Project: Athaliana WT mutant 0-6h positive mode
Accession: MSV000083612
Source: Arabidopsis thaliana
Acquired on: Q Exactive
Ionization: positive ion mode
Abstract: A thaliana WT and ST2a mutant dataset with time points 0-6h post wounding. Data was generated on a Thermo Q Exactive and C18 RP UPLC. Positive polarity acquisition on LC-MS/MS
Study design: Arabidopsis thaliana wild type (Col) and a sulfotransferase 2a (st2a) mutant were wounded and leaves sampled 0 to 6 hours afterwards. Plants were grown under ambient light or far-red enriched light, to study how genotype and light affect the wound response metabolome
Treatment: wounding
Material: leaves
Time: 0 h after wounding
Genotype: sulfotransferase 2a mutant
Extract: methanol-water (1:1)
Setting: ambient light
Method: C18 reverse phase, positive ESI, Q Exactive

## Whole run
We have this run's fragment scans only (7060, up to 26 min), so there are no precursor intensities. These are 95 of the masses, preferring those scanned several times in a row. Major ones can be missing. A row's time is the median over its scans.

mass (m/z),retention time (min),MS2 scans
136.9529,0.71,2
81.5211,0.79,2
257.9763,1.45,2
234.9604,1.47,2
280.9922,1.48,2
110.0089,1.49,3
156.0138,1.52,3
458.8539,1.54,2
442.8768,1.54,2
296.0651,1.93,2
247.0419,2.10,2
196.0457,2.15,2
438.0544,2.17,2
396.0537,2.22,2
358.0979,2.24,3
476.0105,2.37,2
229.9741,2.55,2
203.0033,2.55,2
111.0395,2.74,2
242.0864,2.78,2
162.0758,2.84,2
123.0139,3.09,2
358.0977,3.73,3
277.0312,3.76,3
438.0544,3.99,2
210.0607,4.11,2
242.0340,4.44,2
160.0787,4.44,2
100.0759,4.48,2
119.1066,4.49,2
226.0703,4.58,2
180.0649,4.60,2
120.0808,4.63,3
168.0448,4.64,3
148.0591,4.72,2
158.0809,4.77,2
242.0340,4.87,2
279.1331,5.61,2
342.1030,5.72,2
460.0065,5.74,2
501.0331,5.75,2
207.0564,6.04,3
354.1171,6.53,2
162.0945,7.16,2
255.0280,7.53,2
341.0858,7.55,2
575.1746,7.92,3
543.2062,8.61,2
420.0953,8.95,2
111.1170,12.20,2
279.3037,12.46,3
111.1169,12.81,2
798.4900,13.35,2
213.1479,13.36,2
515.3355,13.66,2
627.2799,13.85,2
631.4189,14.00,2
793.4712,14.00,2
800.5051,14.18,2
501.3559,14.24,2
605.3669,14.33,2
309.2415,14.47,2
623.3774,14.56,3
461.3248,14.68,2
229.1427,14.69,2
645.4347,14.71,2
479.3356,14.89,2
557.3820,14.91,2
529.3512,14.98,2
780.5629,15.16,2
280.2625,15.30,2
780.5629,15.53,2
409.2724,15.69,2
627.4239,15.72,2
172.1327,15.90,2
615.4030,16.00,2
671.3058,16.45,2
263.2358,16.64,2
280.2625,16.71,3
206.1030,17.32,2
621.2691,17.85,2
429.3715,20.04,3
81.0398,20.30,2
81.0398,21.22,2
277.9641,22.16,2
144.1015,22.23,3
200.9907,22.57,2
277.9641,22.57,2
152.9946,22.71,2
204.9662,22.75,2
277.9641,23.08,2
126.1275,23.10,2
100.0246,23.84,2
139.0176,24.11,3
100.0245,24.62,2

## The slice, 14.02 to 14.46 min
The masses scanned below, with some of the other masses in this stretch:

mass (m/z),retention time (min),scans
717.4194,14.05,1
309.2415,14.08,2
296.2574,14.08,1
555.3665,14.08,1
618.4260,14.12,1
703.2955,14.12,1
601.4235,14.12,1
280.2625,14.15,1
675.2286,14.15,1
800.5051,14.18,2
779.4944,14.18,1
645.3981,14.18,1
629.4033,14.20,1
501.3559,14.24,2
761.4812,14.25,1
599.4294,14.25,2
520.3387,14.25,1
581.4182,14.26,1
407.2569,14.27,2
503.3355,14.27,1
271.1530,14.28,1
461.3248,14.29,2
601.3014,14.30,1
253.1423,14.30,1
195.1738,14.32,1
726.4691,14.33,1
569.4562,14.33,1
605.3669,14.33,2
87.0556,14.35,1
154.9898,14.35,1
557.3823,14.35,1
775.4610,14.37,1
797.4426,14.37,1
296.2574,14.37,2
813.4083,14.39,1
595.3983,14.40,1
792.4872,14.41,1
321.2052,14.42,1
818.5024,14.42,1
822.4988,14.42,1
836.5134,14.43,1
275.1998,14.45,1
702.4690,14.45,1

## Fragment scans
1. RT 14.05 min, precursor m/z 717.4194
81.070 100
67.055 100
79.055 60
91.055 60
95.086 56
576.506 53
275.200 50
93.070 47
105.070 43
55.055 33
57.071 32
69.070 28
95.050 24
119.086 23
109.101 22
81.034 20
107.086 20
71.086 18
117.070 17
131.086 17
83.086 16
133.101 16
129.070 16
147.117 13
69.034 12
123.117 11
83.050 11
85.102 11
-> Level 4: C38H62O11 | [M+Na]+.

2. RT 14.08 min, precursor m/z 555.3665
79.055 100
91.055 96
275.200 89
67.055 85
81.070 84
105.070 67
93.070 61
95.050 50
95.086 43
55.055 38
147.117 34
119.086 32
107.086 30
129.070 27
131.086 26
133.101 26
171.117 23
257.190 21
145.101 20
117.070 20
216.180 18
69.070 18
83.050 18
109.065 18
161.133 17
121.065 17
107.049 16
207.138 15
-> Composition C34H51O6+; not identified further.

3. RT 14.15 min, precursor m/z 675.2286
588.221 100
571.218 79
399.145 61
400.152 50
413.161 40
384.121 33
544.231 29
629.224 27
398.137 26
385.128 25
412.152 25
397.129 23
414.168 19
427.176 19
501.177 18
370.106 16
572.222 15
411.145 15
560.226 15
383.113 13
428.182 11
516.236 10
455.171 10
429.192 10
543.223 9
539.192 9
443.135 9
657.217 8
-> Tentative formulas, best first: C33H39O15+, score 0.80. If right, neutral C33H38O15, [M+H]+.

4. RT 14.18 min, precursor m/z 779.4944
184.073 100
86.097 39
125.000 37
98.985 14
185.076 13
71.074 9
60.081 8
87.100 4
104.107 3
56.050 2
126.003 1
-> Low-mass fragments fit 86.097 C5H12N+, 60.081 C3H10N+.

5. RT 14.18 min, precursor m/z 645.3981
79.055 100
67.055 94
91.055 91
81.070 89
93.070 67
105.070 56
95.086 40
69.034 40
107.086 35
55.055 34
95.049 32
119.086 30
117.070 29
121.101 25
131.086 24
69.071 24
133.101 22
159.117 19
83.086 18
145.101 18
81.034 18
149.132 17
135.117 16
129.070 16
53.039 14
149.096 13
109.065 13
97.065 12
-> Tentative formulas, best first: C37H57O9+, score 0.74. If right, neutral C37H56O9, [M+H]+. Low-mass fragments fit 93.070 C7H9+, 91.055 C7H7+, 81.070 C6H9+, 79.055 C6H7+, 67.055 C5H7+. Commonly read as 91.055 (benzyl or tropylium), though other structures fit.

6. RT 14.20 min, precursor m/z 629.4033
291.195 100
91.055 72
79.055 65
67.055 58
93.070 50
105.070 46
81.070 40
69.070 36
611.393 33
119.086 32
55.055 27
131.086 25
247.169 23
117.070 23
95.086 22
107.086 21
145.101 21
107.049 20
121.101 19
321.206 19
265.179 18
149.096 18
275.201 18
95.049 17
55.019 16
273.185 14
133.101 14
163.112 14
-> C37H57O8+; most likely C37H56O8 as [M+H]+. No structure assigned.

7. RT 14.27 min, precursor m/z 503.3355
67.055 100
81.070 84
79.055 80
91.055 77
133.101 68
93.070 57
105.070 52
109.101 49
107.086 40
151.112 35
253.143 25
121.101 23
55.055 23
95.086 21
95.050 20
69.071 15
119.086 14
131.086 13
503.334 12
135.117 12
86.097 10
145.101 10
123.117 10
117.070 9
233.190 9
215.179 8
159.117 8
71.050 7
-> Formula only (level 4): ion C30H47O6+; adduct uncertain.

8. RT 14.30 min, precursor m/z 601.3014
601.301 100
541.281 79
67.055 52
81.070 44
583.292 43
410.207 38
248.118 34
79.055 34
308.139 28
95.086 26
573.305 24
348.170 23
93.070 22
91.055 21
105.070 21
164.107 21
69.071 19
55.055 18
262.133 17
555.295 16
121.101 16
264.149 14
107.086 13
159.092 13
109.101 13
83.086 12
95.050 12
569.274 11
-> Formula only (level 4): C27H37FN10O5, [M+H]+.

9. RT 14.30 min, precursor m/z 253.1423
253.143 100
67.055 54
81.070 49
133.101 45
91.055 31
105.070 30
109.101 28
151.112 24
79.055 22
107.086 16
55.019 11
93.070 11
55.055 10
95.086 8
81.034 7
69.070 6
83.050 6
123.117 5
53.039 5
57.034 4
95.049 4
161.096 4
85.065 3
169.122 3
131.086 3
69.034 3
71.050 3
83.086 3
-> Level 3: related to the [M+H]+ ion of Jasmonic acid, CCC=CCC1C(=O)CCC1CC(=O)O, with +C2H2O (+42.0106 Da). Likely C14H20O4, observed as [M+H]+. The formula is firmer than the structure.

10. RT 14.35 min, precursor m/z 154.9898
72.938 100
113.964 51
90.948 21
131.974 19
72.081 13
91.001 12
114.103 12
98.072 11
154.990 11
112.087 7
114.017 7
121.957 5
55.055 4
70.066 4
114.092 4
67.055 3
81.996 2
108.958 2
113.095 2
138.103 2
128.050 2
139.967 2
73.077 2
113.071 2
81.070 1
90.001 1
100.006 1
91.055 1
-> Probably not a sample metabolite as such: iron adduct ion, FeC4H7N2O+.

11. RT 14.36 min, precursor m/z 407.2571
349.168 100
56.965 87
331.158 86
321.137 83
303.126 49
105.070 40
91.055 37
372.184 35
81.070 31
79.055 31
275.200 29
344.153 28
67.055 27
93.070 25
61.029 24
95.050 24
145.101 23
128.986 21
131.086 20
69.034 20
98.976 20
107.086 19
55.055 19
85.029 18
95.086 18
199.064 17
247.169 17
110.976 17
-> Low-mass fragments fit 105.070 C8H9+, 91.055 C7H7+, 81.070 C6H9+, 79.055 C6H7+, 67.055 C5H7+. Commonly read as 91.055 (benzyl or tropylium), though other structures fit.

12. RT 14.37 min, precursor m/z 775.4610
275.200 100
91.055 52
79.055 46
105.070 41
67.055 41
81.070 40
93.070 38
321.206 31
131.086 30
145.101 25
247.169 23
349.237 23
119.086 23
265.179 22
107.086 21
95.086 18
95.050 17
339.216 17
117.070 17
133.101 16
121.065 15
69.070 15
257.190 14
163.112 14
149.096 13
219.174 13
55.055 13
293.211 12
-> Ion formula probably C43H67O12+. Another ion of the same compound would help confirm this.

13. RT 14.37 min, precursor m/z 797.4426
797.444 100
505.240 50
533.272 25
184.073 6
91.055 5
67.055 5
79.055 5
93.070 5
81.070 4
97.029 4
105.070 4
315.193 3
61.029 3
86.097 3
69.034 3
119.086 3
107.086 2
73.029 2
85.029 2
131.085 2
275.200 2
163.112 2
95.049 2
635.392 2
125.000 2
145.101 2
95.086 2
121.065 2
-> Tentatively arabidopside A, CCC=CCC1C(=O)C=CC1CCCCCCCC(=O)OCC(COC1OC(CO)C(O)C(O)C1O)OC(=O)CCCCCC1C=CC(=O)C1CC=CCC or a related isomer (C43H66O12, [M+Na]+).
Candidates for C43H66O12 [M+Na]+, with the chance of each:
- 0.29 arabidopside A, CCC=CCC1C(=O)C=CC1CCCCCCCC(=O)OCC(COC1OC(CO)C(O)C(O)C1O)OC(=O)CCCCCC1C=CC(=O)C1CC=CCC
- 0.04 CCC=CCC1C(=O)C=CC1CCCCCCCC(=O)OC(COC(=O)CCCCCC1C=CC(=O)C1CC=CCC)COC1OC(CO)C(O)C(O)C1O (in silico)
- 0.67 something else

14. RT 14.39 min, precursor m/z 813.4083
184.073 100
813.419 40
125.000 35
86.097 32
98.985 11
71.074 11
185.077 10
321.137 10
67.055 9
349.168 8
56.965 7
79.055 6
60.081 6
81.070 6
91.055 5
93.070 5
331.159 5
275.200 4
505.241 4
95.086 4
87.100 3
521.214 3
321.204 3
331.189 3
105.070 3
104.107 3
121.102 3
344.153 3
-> Low-mass fragments fit 86.097 C5H12N+, 81.070 C6H9+, 79.055 C6H7+, 67.055 C5H7+, 60.081 C3H10N+.

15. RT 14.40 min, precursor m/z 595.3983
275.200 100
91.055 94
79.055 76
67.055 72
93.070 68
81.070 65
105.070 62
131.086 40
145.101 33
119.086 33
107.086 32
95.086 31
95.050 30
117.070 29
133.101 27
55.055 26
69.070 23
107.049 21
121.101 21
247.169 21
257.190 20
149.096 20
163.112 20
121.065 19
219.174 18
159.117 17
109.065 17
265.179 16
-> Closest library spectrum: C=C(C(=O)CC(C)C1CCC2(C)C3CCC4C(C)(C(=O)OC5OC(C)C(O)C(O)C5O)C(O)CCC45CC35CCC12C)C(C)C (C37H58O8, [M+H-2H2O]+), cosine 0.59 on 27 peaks; too weak to name it. Tentative formulas, best first: C37H55O6+, score 0.80. Low-mass fragments fit 93.070 C7H9+, 91.055 C7H7+, 81.070 C6H9+, 79.055 C6H7+, 67.055 C5H7+. Commonly read as 91.055 (benzyl or tropylium), though other structures fit.

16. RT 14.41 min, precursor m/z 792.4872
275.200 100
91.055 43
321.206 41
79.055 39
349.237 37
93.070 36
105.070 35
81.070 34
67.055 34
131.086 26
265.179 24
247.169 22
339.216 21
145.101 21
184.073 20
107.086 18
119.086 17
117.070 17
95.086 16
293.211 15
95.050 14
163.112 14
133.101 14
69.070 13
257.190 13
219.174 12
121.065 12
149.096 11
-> Appears at about the same time as scan 13, and the two masses fit one molecule, C43H66O12, as [M+Na]+ there and [M+NH4]+ here. Tentatively arabidopside A, CCC=CCC1C(=O)C=CC1CCCCCCCC(=O)OCC(COC1OC(CO)C(O)C(O)C1O)OC(=O)CCCCCC1C=CC(=O)C1CC=CCC or a related isomer (C43H66O12, [M+NH4]+).
Candidates for C43H66O12 [M+NH4]+, with the chance of each:
- 0.29 arabidopside A, CCC=CCC1C(=O)C=CC1CCCCCCCC(=O)OCC(COC1OC(CO)C(O)C(O)C1O)OC(=O)CCCCCC1C=CC(=O)C1CC=CCC
- 0.04 CCC=CCC1C(=O)C=CC1CCCCCCCC(=O)OC(COC(=O)CCCCCC1C=CC(=O)C1CC=CCC)COC1OC(CO)C(O)C(O)C1O (in silico)
- 0.67 something else

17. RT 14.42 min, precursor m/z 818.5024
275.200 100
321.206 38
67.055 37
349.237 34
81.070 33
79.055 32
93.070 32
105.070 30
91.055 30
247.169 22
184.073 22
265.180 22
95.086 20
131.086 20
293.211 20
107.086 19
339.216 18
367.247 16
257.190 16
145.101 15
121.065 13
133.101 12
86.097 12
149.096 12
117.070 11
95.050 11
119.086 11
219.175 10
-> Ion formula probably C45H72NO12+. Another ion of the same compound would help confirm this.

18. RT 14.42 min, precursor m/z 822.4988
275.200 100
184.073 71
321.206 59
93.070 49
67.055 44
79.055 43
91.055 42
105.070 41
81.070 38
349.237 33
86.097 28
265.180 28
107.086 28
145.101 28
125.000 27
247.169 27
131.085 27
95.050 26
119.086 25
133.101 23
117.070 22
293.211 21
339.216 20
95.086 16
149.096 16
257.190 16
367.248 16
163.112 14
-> Low-mass fragments fit 105.070 C8H9+, 93.070 C7H9+, 91.055 C7H7+, 79.055 C6H7+, 67.055 C5H7+. Commonly read as 91.055 (benzyl or tropylium), though other structures fit.

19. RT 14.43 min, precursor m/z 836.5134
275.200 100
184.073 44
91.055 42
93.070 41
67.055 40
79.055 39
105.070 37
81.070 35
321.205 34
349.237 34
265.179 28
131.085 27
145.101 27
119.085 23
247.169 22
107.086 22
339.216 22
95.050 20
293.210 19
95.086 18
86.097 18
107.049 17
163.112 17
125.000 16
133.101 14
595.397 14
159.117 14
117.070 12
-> Low-mass fragments fit 105.070 C8H9+, 93.070 C7H9+, 91.055 C7H7+, 79.055 C6H7+, 67.055 C5H7+. Commonly read as 91.055 (benzyl or tropylium), though other structures fit.

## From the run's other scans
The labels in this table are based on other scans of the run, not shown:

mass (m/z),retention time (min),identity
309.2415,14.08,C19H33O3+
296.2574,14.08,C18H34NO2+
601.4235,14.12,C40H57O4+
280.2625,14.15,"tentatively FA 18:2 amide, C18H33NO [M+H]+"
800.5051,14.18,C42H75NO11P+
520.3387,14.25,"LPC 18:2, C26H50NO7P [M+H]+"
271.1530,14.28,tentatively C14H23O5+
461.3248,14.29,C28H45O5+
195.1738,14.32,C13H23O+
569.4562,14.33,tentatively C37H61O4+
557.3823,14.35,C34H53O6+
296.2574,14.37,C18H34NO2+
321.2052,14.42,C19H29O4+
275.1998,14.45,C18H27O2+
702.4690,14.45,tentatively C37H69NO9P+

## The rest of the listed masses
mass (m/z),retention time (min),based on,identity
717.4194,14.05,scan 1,probably C38H62O11 [M+Na]+
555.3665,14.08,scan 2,C34H51O6+
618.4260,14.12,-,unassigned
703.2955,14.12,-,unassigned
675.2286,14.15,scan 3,unassigned
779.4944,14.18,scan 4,unassigned
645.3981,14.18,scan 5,unassigned
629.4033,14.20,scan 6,probably C37H56O8 [M+H]+
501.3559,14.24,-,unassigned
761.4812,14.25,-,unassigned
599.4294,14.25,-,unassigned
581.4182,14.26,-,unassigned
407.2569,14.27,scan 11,unassigned
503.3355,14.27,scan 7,C30H47O6+
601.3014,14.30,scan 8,probably C27H37FN10O5 [M+H]+
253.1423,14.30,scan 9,probably C14H20O4 [M+H]+
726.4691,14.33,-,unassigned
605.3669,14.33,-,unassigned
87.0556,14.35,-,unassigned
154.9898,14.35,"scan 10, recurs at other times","probably an iron adduct ion (perhaps background, or a peak's tail)"
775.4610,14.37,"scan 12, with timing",probably [M+H]+ of the molecule that gives 792.4872 (tentatively arabidopside A or an isomer)
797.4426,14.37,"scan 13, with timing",probably [M+Na]+ of the molecule that gives 792.4872 (tentatively arabidopside A or an isomer)
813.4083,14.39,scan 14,unassigned
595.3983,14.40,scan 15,unassigned
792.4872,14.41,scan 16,"tentatively arabidopside A or an isomer, C43H66O12 [M+NH4]+"
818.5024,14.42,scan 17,tentatively C45H72NO12+
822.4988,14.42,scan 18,unassigned
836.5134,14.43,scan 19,unassigned

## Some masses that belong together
- At 14.41 min, 3 masses probably come from one molecule, tentatively arabidopside A or an isomer (C43H66O12): 792.4872 [M+NH4]+, 775.4610 [M+H]+ and 797.4426 [M+Na]+.